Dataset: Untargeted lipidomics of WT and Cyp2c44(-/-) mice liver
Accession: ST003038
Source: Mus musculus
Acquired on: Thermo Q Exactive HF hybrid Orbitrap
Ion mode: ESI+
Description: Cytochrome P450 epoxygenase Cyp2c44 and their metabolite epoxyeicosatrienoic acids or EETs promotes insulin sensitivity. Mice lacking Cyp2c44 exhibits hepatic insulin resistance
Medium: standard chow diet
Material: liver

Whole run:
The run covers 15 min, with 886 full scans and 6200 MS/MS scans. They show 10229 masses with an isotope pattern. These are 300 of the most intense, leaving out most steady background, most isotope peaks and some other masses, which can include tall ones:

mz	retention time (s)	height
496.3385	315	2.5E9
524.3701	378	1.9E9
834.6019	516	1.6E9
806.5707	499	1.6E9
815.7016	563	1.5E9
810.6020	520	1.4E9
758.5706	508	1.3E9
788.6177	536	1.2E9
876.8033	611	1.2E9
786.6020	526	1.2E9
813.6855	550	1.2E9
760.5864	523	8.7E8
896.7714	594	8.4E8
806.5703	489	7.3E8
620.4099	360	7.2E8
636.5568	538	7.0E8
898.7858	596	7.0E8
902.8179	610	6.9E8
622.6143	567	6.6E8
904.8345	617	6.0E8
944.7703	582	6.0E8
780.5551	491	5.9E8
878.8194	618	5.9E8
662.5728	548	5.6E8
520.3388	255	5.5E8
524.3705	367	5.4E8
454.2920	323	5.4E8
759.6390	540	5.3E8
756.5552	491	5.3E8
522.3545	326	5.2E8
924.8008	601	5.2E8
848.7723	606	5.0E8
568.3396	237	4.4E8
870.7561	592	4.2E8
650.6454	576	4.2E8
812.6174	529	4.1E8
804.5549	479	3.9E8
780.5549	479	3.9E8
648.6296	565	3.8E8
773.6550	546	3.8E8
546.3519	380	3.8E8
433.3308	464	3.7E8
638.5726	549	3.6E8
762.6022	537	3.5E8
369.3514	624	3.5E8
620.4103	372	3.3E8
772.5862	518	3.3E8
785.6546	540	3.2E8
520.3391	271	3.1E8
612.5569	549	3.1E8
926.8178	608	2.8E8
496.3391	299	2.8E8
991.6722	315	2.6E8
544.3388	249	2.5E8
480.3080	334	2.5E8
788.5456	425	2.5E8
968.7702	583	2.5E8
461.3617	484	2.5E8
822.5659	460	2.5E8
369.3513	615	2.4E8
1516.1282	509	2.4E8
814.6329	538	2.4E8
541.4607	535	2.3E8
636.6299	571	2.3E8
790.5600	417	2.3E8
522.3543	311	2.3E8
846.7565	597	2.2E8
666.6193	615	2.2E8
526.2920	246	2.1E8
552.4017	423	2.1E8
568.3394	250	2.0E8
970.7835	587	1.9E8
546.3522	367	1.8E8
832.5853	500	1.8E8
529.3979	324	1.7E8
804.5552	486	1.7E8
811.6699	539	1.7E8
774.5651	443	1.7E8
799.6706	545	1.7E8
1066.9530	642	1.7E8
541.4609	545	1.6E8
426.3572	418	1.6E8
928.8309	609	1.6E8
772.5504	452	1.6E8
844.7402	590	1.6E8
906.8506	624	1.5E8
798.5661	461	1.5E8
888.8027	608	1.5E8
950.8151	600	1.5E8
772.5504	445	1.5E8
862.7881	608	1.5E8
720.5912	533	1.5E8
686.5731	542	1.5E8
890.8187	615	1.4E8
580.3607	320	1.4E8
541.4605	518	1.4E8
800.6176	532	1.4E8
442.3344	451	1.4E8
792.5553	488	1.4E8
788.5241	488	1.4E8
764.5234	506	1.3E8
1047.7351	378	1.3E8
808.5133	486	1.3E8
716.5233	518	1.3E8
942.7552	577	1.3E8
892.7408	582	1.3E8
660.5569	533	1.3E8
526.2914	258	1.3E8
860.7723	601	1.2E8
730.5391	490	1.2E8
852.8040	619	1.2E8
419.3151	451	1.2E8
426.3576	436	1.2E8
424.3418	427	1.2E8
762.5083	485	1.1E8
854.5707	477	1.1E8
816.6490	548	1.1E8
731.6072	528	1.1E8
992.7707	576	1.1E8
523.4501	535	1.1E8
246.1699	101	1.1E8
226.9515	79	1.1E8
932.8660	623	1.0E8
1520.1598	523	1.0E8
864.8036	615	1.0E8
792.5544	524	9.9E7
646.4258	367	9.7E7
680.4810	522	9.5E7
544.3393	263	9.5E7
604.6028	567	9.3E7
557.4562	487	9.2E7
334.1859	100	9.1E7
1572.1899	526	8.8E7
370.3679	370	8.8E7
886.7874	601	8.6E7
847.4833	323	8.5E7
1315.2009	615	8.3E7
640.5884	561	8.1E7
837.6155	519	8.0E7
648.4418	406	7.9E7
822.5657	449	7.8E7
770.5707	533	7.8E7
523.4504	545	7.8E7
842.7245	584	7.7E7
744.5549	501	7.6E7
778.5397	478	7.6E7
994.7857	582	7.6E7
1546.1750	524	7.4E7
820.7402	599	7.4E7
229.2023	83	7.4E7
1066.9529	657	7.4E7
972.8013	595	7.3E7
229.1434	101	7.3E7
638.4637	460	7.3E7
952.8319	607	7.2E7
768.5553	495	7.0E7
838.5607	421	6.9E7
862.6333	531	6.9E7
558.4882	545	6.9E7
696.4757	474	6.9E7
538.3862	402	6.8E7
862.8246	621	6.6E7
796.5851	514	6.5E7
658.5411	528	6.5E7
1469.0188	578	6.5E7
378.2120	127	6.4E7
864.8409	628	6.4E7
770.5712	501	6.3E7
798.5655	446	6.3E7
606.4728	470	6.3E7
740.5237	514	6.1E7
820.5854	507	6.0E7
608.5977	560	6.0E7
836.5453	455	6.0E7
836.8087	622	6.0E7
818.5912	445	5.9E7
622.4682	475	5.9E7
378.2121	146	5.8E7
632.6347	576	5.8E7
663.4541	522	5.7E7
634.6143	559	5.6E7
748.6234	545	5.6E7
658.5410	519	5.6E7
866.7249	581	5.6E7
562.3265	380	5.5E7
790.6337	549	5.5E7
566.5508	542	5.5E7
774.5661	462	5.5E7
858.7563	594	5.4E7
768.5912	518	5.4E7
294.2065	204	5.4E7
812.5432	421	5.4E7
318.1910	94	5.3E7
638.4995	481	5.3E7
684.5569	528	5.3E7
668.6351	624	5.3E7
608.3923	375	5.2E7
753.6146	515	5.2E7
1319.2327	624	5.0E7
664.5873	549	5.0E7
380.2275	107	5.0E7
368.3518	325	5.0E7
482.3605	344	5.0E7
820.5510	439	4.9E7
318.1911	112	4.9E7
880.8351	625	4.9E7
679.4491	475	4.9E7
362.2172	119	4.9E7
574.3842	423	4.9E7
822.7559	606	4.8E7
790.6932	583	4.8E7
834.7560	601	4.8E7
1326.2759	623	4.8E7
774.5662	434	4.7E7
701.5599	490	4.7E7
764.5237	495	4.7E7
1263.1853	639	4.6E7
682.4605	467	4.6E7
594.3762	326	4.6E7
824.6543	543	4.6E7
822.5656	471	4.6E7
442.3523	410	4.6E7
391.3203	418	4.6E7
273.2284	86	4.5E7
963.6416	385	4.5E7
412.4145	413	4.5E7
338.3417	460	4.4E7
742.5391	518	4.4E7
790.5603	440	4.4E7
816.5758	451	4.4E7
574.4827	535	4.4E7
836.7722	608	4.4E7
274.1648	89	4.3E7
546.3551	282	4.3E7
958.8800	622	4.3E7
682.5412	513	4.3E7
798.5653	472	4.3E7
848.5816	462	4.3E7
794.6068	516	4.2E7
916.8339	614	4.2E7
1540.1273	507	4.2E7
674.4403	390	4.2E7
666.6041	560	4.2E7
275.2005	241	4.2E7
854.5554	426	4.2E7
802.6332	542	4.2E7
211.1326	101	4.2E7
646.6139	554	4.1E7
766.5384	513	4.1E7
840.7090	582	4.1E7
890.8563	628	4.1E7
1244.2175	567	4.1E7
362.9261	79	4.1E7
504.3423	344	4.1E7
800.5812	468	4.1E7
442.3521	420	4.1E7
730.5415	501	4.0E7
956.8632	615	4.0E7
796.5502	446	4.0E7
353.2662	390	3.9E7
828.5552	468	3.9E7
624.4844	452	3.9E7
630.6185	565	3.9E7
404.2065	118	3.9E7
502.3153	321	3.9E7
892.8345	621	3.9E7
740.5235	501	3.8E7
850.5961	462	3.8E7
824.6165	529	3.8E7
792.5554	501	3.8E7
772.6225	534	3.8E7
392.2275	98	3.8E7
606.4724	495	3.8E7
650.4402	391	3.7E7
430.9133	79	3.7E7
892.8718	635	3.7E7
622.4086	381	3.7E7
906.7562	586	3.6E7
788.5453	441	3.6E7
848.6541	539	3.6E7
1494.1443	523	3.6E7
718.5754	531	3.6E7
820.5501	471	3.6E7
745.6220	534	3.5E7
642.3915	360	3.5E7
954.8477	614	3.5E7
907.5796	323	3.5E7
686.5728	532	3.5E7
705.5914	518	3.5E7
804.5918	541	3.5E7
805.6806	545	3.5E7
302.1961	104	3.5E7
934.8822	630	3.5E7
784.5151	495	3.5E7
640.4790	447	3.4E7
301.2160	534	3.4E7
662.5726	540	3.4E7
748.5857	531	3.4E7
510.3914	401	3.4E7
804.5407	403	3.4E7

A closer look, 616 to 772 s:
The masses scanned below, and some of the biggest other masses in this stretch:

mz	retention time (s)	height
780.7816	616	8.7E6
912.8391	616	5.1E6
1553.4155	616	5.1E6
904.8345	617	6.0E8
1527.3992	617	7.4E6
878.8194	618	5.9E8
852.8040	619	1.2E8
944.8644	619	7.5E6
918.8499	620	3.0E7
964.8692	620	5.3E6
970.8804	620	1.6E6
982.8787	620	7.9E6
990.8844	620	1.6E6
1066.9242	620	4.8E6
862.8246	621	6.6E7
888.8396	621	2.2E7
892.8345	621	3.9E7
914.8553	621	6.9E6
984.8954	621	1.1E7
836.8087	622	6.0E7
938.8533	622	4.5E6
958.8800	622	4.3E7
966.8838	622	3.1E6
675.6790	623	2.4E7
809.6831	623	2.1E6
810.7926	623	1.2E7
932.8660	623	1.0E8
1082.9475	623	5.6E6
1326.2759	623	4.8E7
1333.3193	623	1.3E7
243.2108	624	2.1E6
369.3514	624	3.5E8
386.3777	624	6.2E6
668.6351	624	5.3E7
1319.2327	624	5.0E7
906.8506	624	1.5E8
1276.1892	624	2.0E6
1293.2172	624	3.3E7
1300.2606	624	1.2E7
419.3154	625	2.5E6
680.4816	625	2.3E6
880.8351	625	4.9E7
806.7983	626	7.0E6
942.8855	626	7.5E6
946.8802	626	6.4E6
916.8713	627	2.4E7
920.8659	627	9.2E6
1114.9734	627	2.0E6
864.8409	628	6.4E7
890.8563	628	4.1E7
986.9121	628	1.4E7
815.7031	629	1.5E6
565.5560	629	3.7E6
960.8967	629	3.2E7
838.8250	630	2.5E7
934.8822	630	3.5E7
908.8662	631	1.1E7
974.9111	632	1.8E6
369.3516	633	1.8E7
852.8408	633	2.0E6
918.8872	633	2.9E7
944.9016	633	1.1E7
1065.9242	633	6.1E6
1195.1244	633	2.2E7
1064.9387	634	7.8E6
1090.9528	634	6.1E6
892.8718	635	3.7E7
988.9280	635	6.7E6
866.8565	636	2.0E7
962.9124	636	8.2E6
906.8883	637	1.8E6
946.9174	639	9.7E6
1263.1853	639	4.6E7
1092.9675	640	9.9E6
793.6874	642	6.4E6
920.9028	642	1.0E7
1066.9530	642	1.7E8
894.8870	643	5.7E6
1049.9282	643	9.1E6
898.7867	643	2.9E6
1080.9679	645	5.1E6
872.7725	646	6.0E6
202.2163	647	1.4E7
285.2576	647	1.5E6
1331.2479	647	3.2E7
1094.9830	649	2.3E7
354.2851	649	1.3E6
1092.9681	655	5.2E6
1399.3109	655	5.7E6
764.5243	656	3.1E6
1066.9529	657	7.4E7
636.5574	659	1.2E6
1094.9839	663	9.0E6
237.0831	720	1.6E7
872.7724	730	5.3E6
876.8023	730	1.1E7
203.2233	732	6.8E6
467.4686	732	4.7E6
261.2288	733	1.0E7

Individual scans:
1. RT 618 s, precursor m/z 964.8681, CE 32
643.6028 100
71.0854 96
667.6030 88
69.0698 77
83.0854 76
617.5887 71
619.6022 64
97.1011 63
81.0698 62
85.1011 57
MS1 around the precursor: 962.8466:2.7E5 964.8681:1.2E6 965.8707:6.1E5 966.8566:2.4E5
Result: Ion formula C63H114NO5+; adduct and structure open. Estimated probability 0.99. Likely class: Glycerolipids.
Peaks:
69.0698: C5H9+
71.0854: C5H11+
81.0698: C6H9+
83.0854: C6H11+
85.1011: C6H13+
97.1011: C7H13+
619.6022: C41H79O3+
643.6028: C43H79O3+
667.6030: C45H79O3+

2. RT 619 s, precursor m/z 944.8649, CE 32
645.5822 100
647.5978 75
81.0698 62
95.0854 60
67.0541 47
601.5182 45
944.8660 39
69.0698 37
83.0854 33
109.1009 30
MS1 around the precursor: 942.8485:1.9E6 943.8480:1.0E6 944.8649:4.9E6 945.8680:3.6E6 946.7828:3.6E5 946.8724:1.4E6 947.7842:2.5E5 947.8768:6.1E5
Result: Level 3: TG 57:3 | C60H110O6 | [M+NH4]+. Sum composition; the individual chains are not resolved.
Peaks:
67.0541: C5H7+
69.0698: C5H9+
81.0698: C6H9+
83.0854: C6H11+
95.0854: C7H11+
109.1009: C8H13+
601.5182: C39H69O4+
645.5822: C42H77O4+
647.5978: C42H79O4+
944.8660: precursor

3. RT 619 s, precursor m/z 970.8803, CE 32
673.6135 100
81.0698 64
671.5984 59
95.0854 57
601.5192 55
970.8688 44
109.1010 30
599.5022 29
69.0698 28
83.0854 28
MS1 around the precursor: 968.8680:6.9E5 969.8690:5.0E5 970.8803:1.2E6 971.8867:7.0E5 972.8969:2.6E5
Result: Ion formula C62H116NO6+; adduct and structure open. Estimated probability 0.92. Likely class: Glycerolipids.
Peaks:
69.0698: C5H9+
81.0698: C6H9+
83.0854: C6H11+
95.0854: C7H11+
109.1010: C8H13+
599.5022: C39H67O4+
601.5192: C39H69O4+
671.5984: C44H79O4+
673.6135: C44H81O4+
970.8688: precursor

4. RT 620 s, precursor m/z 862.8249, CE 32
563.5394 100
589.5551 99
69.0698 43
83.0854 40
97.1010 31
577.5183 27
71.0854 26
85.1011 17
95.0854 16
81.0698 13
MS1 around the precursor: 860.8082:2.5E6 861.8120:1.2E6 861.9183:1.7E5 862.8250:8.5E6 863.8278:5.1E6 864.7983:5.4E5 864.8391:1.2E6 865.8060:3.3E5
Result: Likely formula C55H104O5 ([M+NH4]+, ion C55H108NO5+). Estimated probability 0.99. Likely class: Glycerolipids.
Peaks:
69.0698: C5H9+
71.0854: C5H11+
81.0698: C6H9+
83.0854: C6H11+
85.1011: C6H13+
95.0854: C7H11+
97.1010: C7H13+
563.5394: C37H71O3+
577.5183: C37H69O4+
589.5551: C39H73O3+

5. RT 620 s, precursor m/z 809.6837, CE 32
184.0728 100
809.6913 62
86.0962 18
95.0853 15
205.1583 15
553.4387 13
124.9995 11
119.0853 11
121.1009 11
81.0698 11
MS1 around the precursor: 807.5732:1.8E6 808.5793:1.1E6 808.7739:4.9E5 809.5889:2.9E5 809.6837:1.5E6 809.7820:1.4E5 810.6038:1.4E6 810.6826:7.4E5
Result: Fragments with one fitting formula: 119.0853 C9H11+, 95.0853 C7H11+, 86.0962 C5H12N+, 81.0698 C6H9+. No confident formula. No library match.

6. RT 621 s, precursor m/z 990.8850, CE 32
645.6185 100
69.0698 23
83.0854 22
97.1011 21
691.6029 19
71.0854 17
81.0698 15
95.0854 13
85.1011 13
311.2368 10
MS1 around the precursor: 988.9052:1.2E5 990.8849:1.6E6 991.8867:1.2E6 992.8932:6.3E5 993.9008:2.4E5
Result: Ion formula C65H116NO5+; adduct and structure open. Another ion of the same compound would help confirm this. Estimated probability 0.91.
Peaks:
69.0698: C5H9+
71.0854: C5H11+
81.0698: C6H9+
83.0854: C6H11+
85.1011: C6H13+
95.0854: C7H11+
97.1011: C7H13+
311.2368: C22H31O+
645.6185: C43H81O3+
691.6029: C47H79O3+

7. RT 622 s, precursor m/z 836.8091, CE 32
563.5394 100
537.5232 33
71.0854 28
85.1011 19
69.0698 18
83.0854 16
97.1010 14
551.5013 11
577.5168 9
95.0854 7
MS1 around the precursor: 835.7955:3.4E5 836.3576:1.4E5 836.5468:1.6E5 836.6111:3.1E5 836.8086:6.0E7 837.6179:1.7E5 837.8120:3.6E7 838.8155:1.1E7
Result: Likely formula C53H102O5 ([M+NH4]+, ion C53H106NO5+). Estimated probability 1.00. Likely class: Glycerolipids.
Peaks:
69.0698: C5H9+
71.0854: C5H11+
83.0854: C6H11+
85.1011: C6H13+
95.0854: C7H11+
97.1010: C7H13+
537.5232: C35H69O3+
551.5013: C35H67O4+
563.5394: C37H71O3+

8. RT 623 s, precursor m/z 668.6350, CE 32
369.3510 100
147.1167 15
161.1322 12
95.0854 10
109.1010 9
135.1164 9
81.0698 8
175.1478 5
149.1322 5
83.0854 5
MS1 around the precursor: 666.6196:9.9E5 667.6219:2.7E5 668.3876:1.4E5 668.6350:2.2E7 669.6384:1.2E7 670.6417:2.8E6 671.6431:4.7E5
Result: [M+NH4]+ of CE 18:1, C45H78O2 (rule-based lipid annotation).
Peaks:
81.0698: C6H9+
83.0854: C6H11+
95.0854: C7H11+
109.1010: C8H13+
135.1164: C10H15+
147.1167: C11H15+
149.1322: C11H17+
161.1322: C12H17+
175.1478: C13H19+
369.3510: C27H45+

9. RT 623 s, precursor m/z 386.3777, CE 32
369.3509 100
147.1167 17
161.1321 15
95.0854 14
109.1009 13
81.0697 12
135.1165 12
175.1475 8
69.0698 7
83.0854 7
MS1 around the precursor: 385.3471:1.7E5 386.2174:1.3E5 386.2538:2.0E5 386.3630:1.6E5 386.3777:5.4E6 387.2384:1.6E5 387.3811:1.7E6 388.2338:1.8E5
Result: Ion formula C27H48N+; adduct and structure open. Estimated probability 1.00. Likely class: Steroids and steroid derivatives.
Peaks:
69.0698: C5H9+
81.0697: C6H9+
83.0854: C6H11+
95.0854: C7H11+
109.1009: C8H13+
135.1165: C10H15+
147.1167: C11H15+
161.1321: C12H17+
175.1475: C13H19+
369.3509: C27H45+ (loss of NH3)

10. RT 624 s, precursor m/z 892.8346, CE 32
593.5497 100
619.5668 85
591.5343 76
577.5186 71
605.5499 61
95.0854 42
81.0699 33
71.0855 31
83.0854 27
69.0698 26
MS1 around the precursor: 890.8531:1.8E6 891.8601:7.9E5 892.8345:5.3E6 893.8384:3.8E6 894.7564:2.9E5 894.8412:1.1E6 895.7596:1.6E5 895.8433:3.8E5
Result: Lipid: TG 53:1 (C56H106O6, [M+NH4]+).
Peaks:
69.0698: C5H9+
71.0855: C5H11+
81.0699: C6H9+
83.0854: C6H11+
95.0854: C7H11+
577.5186: C37H69O4+
591.5343: C38H71O4+
593.5497: C38H73O4+
605.5499: C39H73O4+
619.5668: C40H75O4+

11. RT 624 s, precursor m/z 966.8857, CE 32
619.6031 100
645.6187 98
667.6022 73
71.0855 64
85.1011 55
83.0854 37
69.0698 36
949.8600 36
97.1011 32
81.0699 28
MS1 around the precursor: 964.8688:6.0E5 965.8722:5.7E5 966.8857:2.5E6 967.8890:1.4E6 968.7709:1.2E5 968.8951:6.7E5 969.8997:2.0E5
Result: Tentative composition C63H116NO5+. Another ion of the same compound would help confirm this. Estimated probability 0.88.
Peaks:
69.0698: C5H9+
71.0855: C5H11+
81.0699: C6H9+
83.0854: C6H11+
85.1011: C6H13+
97.1011: C7H13+
619.6031: C41H79O3+
645.6187: C43H81O3+
667.6022: C45H79O3+
949.8600: C63H113O5+ (loss of NH3)

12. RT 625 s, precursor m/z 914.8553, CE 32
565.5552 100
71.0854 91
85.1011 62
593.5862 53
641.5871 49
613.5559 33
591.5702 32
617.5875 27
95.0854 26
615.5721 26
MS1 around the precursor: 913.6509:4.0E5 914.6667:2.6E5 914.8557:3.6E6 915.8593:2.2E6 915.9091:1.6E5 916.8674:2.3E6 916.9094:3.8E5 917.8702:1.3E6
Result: Tentative composition C59H112NO5+.
Peaks:
71.0854: C5H11+
85.1011: C6H13+
95.0854: C7H11+
565.5552: C37H73O3+
591.5702: C39H75O3+
593.5862: C39H77O3+
613.5559: C41H73O3+
615.5721: C41H75O3+
617.5875: C41H77O3+
641.5871: C43H77O3+

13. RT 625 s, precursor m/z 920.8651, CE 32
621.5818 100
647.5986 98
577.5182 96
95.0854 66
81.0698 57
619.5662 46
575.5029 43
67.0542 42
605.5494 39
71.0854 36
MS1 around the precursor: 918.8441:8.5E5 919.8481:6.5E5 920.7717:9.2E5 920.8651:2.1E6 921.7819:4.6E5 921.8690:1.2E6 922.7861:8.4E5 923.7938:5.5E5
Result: Lipid: TG 55:1 (C58H110O6, [M+NH4]+). Sum composition; the individual chains are not resolved.
Peaks:
67.0542: C5H7+
71.0854: C5H11+
81.0698: C6H9+
95.0854: C7H11+
577.5182: C37H69O4+
605.5494: C39H73O4+
619.5662: C40H75O4+
621.5818: C40H77O4+
647.5986: C42H79O4+

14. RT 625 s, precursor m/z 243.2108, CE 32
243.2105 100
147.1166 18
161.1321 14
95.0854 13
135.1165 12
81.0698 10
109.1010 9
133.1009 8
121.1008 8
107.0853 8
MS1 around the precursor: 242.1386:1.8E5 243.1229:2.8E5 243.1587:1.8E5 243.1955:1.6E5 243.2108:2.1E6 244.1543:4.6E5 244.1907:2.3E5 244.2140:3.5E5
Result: Ion formula C18H27+; adduct and structure open. Estimated probability 1.00.
Peaks:
81.0698: C6H9+ (loss of C12H18)
95.0854: C7H11+ (loss of C11H16)
107.0853: C8H11+ (loss of C10H16)
109.1010: C8H13+ (loss of C10H14)
133.1009: C10H13+ (loss of C8H14)
135.1165: C10H15+ (loss of C8H12)
147.1166: C11H15+ (loss of C7H12)
161.1321: C12H17+ (loss of C6H10)
243.2105: precursor

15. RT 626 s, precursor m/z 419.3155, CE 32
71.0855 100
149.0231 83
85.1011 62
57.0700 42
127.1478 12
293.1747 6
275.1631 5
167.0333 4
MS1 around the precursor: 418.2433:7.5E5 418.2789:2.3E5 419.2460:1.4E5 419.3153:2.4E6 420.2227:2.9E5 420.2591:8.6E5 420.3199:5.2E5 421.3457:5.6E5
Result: Likely formula C26H42O4 ([M+H]+, ion C26H43O4+). Estimated probability 0.96. Likely class: Benzene and substituted derivatives.
Peaks:
57.0700: C4H9+
71.0855: C5H11+
85.1011: C6H13+
127.1478: C9H19+
149.0231: C8H5O3+
167.0333: C8H7O4+
275.1631: C17H23O3+ (loss of C9H20O)
293.1747: C17H25O4+ (loss of C9H18)

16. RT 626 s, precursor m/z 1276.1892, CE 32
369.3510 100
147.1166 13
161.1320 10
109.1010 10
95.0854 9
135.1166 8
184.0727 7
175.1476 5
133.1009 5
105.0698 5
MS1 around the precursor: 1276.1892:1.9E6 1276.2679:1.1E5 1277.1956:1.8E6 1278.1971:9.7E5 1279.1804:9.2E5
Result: Fragments with one fitting formula: 161.1320 C12H17+, 147.1166 C11H15+, 135.1166 C10H15+, 109.1010 C8H13+, 95.0854 C7H11+. No confident formula. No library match.

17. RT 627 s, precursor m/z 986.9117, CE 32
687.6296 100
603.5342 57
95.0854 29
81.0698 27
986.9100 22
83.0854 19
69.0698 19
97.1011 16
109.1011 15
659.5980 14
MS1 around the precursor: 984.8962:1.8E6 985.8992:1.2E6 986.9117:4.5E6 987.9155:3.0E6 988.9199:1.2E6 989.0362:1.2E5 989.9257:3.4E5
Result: Level 3: TG 60:3 | C63H116O6 | [M+NH4]+.
Peaks:
69.0698: C5H9+
81.0698: C6H9+
83.0854: C6H11+
95.0854: C7H11+
97.1011: C7H13+
109.1011: C8H13+
603.5342: C39H71O4+
659.5980: C43H79O4+
687.6296: C45H83O4+
986.9100: precursor

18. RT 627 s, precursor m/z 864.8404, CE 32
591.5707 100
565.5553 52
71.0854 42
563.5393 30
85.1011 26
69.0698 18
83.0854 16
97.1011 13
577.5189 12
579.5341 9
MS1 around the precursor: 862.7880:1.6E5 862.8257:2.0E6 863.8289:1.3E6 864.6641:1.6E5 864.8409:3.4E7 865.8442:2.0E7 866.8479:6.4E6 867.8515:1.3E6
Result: Likely formula C55H106O5 ([M+NH4]+, ion C55H110NO5+). Estimated probability 0.99. Likely class: Glycerolipids.
Peaks:
69.0698: C5H9+
71.0854: C5H11+
83.0854: C6H11+
85.1011: C6H13+
97.1011: C7H13+
563.5393: C37H71O3+
565.5553: C37H73O3+
579.5341: C37H71O4+
591.5707: C39H75O3+

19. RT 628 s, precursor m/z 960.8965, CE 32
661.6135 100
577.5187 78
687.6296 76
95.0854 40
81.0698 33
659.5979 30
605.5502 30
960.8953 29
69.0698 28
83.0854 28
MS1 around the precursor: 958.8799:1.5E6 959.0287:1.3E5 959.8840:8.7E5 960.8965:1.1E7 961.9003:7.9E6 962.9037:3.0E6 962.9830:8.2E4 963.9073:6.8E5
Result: triacylglycerol; TG 58:2; C61H114O6; [M+NH4]+. Only the total of carbons and double bonds is known.
Peaks:
69.0698: C5H9+
81.0698: C6H9+
83.0854: C6H11+
95.0854: C7H11+
577.5187: C37H69O4+
605.5502: C39H73O4+
659.5979: C43H79O4+
661.6135: C43H81O4+
687.6296: C45H83O4+
960.8953: precursor

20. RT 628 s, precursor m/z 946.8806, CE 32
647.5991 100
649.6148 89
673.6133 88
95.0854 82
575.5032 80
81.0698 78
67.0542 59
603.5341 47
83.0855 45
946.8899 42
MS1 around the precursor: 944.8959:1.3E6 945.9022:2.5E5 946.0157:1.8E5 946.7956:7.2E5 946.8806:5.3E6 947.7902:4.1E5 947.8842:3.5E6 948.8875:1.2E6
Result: Ion formula C60H116NO6+; adduct and structure open. Estimated probability 0.99. Likely class: Glycerolipids.
Peaks:
67.0542: C5H7+
81.0698: C6H9+
83.0855: C6H11+
95.0854: C7H11+
575.5032: C37H67O4+
603.5341: C39H71O4+
647.5991: C42H79O4+
649.6148: C42H81O4+
673.6133: C44H81O4+

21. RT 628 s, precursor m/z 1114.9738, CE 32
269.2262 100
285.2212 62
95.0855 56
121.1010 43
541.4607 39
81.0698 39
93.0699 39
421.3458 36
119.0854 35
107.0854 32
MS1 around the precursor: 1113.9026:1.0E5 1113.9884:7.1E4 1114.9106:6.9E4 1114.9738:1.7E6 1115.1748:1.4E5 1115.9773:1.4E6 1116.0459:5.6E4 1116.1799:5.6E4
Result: Likely formula C73H124O6 ([M+NH4]+, ion C73H128NO6+). Estimated probability 0.74.
Peaks:
81.0698: C6H9+
93.0699: C7H9+
95.0855: C7H11+
107.0854: C8H11+
119.0854: C9H11+
269.2262: C20H29+
285.2212: C20H29O+
421.3458: C30H45O+

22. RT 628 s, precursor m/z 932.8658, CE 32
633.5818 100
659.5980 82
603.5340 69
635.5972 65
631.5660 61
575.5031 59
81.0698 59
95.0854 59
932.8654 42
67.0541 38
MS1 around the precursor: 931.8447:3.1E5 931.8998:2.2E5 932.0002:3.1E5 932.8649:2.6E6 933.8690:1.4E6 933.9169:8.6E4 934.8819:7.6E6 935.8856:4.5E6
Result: Level 3: TG 56:2 | C59H110O6 | [M+NH4]+.
Peaks:
67.0541: C5H7+
81.0698: C6H9+
95.0854: C7H11+
575.5031: C37H67O4+
603.5340: C39H71O4+
631.5660: C41H75O4+
633.5818: C41H77O4+
635.5972: C41H79O4+
659.5980: C43H79O4+
932.8654: precursor

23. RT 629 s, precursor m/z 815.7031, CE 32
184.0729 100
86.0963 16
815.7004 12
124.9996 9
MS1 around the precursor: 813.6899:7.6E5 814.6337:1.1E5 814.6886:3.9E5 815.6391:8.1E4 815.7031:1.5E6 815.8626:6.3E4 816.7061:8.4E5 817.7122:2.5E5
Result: Lipid: SM 42:1;O2 (C47H95N2O6P, [M+H]+).
Peaks:
86.0963: C5H12N+
124.9996: C2H6O4P+
184.0729: C5H15NO4P+
815.7004: precursor

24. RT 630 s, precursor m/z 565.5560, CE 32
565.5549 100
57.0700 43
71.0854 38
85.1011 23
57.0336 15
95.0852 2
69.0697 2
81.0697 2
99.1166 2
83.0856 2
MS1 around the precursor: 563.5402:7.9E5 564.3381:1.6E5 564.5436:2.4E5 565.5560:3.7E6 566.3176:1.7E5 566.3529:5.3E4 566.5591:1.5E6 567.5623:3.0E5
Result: Elutes with scan 18, whose fragments include this mass, so it may be a piece broken off in the ion source. Going by this scan only: Formula candidates: C37H73O3+ 0.85. If right, neutral C37H72O3, [M+H]+. Assuming C37H73O3+: fragments: 99.1166 C7H15+, 95.0852 C7H11+, 85.1011 C6H13+, 83.0856 C6H11+, 81.0697 C6H9+, 71.0854 C5H11+, 69.0697 C5H9+, 57.0700 C4H9+, 57.0336 C3H5O+. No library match.

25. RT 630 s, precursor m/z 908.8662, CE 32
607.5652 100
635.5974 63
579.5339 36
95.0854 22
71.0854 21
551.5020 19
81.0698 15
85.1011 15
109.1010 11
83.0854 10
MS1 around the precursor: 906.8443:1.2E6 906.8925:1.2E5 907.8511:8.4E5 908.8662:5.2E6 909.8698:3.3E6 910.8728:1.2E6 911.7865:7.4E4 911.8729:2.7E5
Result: Lipid: TG 54:0 (C57H110O6, [M+NH4]+).
Peaks:
71.0854: C5H11+
81.0698: C6H9+
83.0854: C6H11+
85.1011: C6H13+
95.0854: C7H11+
109.1010: C8H13+
551.5020: C35H67O4+
579.5339: C37H71O4+
607.5652: C39H75O4+
635.5974: C41H79O4+

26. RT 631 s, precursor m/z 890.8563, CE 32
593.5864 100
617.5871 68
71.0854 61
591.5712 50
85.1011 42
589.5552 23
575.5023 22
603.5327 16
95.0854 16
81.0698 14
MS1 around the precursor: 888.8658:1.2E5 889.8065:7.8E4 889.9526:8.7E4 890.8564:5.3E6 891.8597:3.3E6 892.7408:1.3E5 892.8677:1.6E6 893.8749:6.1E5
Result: Tentative composition C57H112NO5+.
Peaks:
71.0854: C5H11+
81.0698: C6H9+
85.1011: C6H13+
95.0854: C7H11+
589.5552: C39H73O3+
591.5712: C39H75O3+
593.5864: C39H77O3+
617.5871: C41H77O3+

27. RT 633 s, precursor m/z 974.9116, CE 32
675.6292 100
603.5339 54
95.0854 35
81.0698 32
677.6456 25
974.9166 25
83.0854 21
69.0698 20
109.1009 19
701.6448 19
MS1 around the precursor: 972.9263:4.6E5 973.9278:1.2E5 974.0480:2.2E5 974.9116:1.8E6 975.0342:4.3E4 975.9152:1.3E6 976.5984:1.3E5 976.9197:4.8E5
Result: Level 3: TG 59:2 | C62H116O6 | [M+NH4]+.
Peaks:
69.0698: C5H9+
81.0698: C6H9+
83.0854: C6H11+
95.0854: C7H11+
109.1009: C8H13+
603.5339: C39H71O4+
675.6292: C44H83O4+
677.6456: C44H85O4+
701.6448: C46H85O4+
974.9166: precursor

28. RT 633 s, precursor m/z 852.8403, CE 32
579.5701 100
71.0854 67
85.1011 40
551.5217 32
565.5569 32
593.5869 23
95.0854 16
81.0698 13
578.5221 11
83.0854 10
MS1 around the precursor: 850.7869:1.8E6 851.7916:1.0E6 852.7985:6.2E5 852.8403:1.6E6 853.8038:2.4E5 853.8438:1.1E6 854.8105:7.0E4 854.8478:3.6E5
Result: Fragments with one fitting formula: 95.0854 C7H11+, 85.1011 C6H13+, 83.0854 C6H11+, 81.0698 C6H9+, 71.0854 C5H11+. No confident formula. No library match. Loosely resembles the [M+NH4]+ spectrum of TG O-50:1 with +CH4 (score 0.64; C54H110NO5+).

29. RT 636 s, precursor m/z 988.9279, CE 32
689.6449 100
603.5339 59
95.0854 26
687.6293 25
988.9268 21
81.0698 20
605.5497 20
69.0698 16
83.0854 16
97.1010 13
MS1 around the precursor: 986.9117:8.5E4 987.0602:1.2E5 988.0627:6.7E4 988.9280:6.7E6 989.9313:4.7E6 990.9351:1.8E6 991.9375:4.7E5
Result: [M+NH4]+ of TG 60:2, C63H118O6 (rule-based lipid annotation).
Peaks:
69.0698: C5H9+
81.0698: C6H9+
83.0854: C6H11+
95.0854: C7H11+
97.1010: C7H13+
603.5339: C39H71O4+
605.5497: C39H73O4+
687.6293: C45H83O4+
689.6449: C45H85O4+
988.9268: precursor

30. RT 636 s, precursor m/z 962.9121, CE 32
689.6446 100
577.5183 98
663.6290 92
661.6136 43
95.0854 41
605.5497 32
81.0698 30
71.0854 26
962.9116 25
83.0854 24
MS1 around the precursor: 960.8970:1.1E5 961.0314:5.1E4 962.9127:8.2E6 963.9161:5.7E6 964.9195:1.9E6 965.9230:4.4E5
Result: [M+NH4]+ of TG 58:1, C61H116O6 (rule-based lipid annotation). Sum composition; the individual chains are not resolved.
Peaks:
71.0854: C5H11+
81.0698: C6H9+
83.0854: C6H11+
95.0854: C7H11+
577.5183: C37H69O4+
605.5497: C39H73O4+
661.6136: C43H81O4+
663.6290: C43H83O4+
689.6446: C45H85O4+
962.9116: precursor

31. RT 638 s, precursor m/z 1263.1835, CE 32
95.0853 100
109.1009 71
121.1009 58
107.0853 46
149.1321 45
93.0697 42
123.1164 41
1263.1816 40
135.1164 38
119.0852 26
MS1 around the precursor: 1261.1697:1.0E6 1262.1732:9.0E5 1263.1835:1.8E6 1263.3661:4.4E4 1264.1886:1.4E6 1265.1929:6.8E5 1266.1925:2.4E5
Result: Fragments with one fitting formula: 149.1321 C11H17+, 135.1164 C10H15+, 119.0852 C9H11+, 109.1009 C8H13+, 107.0853 C8H11+, 95.0853 C7H11+, 93.0697 C7H9+. No confident formula. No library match.

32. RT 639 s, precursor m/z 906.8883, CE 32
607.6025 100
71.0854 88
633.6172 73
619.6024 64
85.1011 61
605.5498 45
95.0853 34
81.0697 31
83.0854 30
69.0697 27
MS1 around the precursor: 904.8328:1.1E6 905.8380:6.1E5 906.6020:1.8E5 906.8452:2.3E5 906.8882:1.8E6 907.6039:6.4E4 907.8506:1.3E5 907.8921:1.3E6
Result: Fragments with one fitting formula: 95.0853 C7H11+, 85.1011 C6H13+, 83.0854 C6H11+, 81.0697 C6H9+, 71.0854 C5H11+, 69.0697 C5H9+. No confident formula. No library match.

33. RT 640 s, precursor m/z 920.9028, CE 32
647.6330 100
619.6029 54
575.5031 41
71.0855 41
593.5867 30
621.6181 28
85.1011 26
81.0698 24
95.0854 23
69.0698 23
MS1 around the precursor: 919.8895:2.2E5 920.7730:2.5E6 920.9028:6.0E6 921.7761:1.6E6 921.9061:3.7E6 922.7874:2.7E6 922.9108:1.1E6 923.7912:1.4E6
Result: Tentative composition C59H118NO5+.
Peaks:
69.0698: C5H9+
71.0855: C5H11+
81.0698: C6H9+
85.1011: C6H13+
95.0854: C7H11+
593.5867: C39H77O3+
619.6029: C41H79O3+
621.6181: C41H81O3+
647.6330: C43H83O3+

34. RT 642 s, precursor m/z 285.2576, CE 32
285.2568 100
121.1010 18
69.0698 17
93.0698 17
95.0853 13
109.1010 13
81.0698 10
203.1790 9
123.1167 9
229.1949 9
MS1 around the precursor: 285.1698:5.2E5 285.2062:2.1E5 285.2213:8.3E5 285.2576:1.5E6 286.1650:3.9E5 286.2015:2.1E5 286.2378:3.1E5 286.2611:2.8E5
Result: Ion formula C21H33+; adduct and structure open. Estimated probability 1.00.
Peaks:
69.0698: C5H9+
81.0698: C6H9+
93.0698: C7H9+ (loss of C14H24)
95.0853: C7H11+ (loss of C14H22)
109.1010: C8H13+ (loss of C13H20)
203.1790: C15H23+ (loss of C6H10)
229.1949: C17H25+ (loss of C4H8)
285.2568: precursor

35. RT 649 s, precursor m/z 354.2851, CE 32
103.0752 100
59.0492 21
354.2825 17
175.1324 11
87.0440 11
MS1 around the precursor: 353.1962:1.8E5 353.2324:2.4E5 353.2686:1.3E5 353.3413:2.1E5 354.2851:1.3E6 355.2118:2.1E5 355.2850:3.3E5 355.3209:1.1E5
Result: Likely formula C17H36O6 ([M+NH4]+, ion C17H40NO6+). Estimated probability 0.93. Likely class: Organooxygen compounds.
Peaks:
59.0492: C3H7O+
87.0440: C4H7O2+
103.0752: C5H11O2+
175.1324: C9H19O3+
354.2825: precursor
Chance of each structure for C17H36O6 [M+NH4]+:
CCCCOCCOCCOCOCCOCCOCCCC 0.42
something else 0.58

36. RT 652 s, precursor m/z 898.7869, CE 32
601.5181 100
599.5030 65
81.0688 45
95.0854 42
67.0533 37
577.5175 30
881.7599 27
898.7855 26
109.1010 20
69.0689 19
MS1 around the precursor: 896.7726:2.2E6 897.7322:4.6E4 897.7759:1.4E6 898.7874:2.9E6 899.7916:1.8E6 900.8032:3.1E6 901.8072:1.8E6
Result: Lipid: TG 54:5 (C57H100O6, [M+NH4]+). Sum composition; the individual chains are not resolved.
Peaks:
67.0533: C5H7+
69.0689: C5H9+
81.0688: C6H9+
95.0854: C7H11+
109.1010: C8H13+
577.5175: C37H69O4+
599.5030: C39H67O4+
601.5181: C39H69O4+
881.7599: C57H101O6+ (loss of NH3)
898.7855: precursor

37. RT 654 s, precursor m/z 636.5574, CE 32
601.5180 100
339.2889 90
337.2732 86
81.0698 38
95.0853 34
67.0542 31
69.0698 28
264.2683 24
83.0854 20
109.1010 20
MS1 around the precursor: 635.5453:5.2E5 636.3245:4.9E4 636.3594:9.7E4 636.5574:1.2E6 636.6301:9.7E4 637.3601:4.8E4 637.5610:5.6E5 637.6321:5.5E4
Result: Level 4: C39H74NO5+.
Peaks:
67.0542: C5H7+
69.0698: C5H9+
81.0698: C6H9+
83.0854: C6H11+
95.0853: C7H11+
109.1010: C8H13+
264.2683: C18H34N+
337.2732: C21H37O3+
339.2889: C21H39O3+
601.5180: C39H69O4+ (loss of H2O + NH3)

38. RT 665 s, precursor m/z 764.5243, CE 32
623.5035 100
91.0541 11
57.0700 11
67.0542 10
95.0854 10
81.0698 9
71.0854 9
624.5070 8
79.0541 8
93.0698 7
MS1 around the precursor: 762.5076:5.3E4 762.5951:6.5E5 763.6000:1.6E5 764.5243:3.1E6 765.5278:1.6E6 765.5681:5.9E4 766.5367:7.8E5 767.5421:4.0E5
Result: phosphatidylethanolamine; PE 38:6; C43H74NO8P; [M+H]+.
Peaks:
57.0700: C4H9+
67.0542: C5H7+
71.0854: C5H11+
79.0541: C6H7+
81.0698: C6H9+
91.0541: C7H7+
93.0698: C7H9+
95.0854: C7H11+
623.5035: C41H67O4+ (loss of C2H8NO4P)

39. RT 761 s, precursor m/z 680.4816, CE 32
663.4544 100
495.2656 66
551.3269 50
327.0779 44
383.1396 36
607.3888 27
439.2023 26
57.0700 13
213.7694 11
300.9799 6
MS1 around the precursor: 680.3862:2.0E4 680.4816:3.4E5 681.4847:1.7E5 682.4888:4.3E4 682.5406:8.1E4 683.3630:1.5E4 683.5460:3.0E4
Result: [M+NH4]+ of C42H63O4P; best candidate, uncertain: Tris(2,4-di-tert-butylphenyl)phosphate, CC(C)(C)c1ccc(OP(=O)(Oc2ccc(C(C)(C)C)cc2C(C)(C)C)Oc2ccc(C(C)(C)C)cc2C(C)(C)C)c(C(C)(C)C)c1. Estimated probability 0.54.
Peaks:
57.0700: C4H9+
383.1396: C22H24O4P+
439.2023: C26H32O4P+
495.2656: C30H40O4P+ (loss of C12H27N)
551.3269: C34H48O4P+ (loss of C8H19N)
607.3888: C38H56O4P+ (loss of C4H11N)
663.4544: C42H64O4P+ (loss of NH3)
Chance of each structure for C42H63O4P [M+NH4]+:
Tris(2,4-di-tert-butylphenyl)phosphate, CC(C)(C)c1ccc(OP(=O)(Oc2ccc(C(C)(C)C)cc2C(C)(C)C)Oc2ccc(C(C)(C)C)cc2C(C)(C)C)c(C(C)(C)C)c1 0.54
something else 0.46

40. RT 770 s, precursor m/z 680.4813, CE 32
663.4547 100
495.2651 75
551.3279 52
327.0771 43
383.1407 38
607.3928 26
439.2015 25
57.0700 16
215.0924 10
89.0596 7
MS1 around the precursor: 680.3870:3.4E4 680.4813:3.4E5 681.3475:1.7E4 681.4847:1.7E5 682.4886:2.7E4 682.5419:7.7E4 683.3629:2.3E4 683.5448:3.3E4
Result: [M+NH4]+ of C42H63O4P; best candidate, uncertain: Tris(2,4-di-tert-butylphenyl)phosphate, CC(C)(C)c1ccc(OP(=O)(Oc2ccc(C(C)(C)C)cc2C(C)(C)C)Oc2ccc(C(C)(C)C)cc2C(C)(C)C)c(C(C)(C)C)c1. Estimated probability 0.57. Likely class: Organic phosphoric acids and derivatives.
Peaks:
57.0700: C4H9+
327.0771: C18H16O4P+
383.1407: C22H24O4P+
439.2015: C26H32O4P+
495.2651: C30H40O4P+ (loss of C12H27N)
551.3279: C34H48O4P+ (loss of C8H19N)
607.3928: C38H56O4P+ (loss of C4H11N)
663.4547: C42H64O4P+ (loss of NH3)
Chance of each structure for C42H63O4P [M+NH4]+:
Tris(2,4-di-tert-butylphenyl)phosphate, CC(C)(C)c1ccc(OP(=O)(Oc2ccc(C(C)(C)C)cc2C(C)(C)C)Oc2ccc(C(C)(C)C)cc2C(C)(C)C)c(C(C)(C)C)c1 0.57
something else 0.43

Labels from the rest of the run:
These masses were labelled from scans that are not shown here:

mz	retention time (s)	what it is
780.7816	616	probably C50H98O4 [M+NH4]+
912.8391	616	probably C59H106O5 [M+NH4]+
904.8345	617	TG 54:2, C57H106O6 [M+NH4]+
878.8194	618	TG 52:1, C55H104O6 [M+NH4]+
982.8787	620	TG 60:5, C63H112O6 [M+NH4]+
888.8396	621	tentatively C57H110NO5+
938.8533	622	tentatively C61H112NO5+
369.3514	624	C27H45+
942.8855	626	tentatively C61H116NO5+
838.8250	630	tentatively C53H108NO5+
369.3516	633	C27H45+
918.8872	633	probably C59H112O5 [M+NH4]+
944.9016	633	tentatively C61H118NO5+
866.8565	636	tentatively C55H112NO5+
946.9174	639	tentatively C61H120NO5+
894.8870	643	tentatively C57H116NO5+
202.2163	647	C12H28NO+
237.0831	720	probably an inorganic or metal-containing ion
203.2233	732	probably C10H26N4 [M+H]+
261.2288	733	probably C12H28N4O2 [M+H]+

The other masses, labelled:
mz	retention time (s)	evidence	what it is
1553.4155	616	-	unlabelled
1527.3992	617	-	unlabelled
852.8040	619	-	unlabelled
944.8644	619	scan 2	TG 57:3, C60H110O6 [M+NH4]+
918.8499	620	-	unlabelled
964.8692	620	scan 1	C63H114NO5+
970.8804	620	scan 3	C62H116NO6+
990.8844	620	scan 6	probably C65H116NO5+
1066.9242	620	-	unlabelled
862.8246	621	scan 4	probably C55H104O5 [M+NH4]+
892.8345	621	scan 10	TG 53:1, C56H106O6 [M+NH4]+
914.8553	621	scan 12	tentatively C59H112NO5+
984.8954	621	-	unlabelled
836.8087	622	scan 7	probably C53H102O5 [M+NH4]+
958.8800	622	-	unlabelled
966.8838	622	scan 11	tentatively C63H116NO5+
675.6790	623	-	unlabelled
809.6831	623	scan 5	unlabelled
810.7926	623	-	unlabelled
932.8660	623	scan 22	TG 56:2, C59H110O6 [M+NH4]+
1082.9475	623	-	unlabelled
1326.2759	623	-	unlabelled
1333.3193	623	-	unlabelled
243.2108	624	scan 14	C18H27+
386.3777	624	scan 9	C27H48N+
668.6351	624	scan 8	CE 18:1, C45H78O2 [M+NH4]+
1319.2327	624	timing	probably [2M+NH4]+ of the molecule that gives 668.6351 (CE 18:1)
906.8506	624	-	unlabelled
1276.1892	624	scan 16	unlabelled
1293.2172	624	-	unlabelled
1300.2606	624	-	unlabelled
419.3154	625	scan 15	probably C26H42O4 [M+H]+
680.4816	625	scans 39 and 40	tentatively Tris(2,4-di-tert-butylphenyl)phosphate, C42H63O4P [M+NH4]+, usually a lab contaminant
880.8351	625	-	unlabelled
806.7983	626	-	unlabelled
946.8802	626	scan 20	C60H116NO6+
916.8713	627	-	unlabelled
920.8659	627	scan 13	TG 55:1, C58H110O6 [M+NH4]+
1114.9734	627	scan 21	probably C73H124O6 [M+NH4]+
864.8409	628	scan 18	probably C55H106O5 [M+NH4]+
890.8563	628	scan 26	tentatively C57H112NO5+
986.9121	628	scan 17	TG 60:3, C63H116O6 [M+NH4]+
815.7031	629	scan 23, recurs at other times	SM 42:1;O2, C47H95N2O6P [M+H]+ (perhaps background, or a peak's tail)
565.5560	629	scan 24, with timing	probably an in-source fragment of the molecule that gives 864.8409 (C55H106O5)
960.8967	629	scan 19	TG 58:2, C61H114O6 [M+NH4]+
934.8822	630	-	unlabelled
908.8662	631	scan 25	TG 54:0, C57H110O6 [M+NH4]+
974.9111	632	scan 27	TG 59:2, C62H116O6 [M+NH4]+
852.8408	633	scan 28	unlabelled
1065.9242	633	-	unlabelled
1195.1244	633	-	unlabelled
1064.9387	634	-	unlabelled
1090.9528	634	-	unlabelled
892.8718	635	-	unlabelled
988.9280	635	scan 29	TG 60:2, C63H118O6 [M+NH4]+
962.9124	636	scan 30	TG 58:1, C61H116O6 [M+NH4]+
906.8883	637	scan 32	unlabelled
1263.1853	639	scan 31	unlabelled
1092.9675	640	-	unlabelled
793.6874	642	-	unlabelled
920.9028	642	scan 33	tentatively C59H118NO5+
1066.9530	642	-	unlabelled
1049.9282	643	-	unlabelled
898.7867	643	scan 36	TG 54:5, C57H100O6 [M+NH4]+
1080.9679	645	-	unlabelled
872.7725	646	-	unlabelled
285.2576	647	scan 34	C21H33+
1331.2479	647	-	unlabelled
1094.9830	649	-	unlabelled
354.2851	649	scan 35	probably C17H36O6 [M+NH4]+
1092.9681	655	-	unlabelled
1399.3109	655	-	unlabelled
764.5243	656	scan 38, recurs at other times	PE 38:6, C43H74NO8P [M+H]+ (perhaps background, or a peak's tail)
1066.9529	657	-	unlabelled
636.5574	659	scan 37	C39H74NO5+
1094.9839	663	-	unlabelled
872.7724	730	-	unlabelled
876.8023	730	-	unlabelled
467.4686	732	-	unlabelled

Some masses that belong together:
- At 624 s, 2 masses probably come from one molecule, CE 18:1 (C45H78O2): 668.6351 [M+NH4]+ and 1319.2327 [2M+NH4]+.
- At 628 s, 2 masses probably come from one molecule, C55H106O5: 864.8409 [M+NH4]+ and 565.5560 fragment.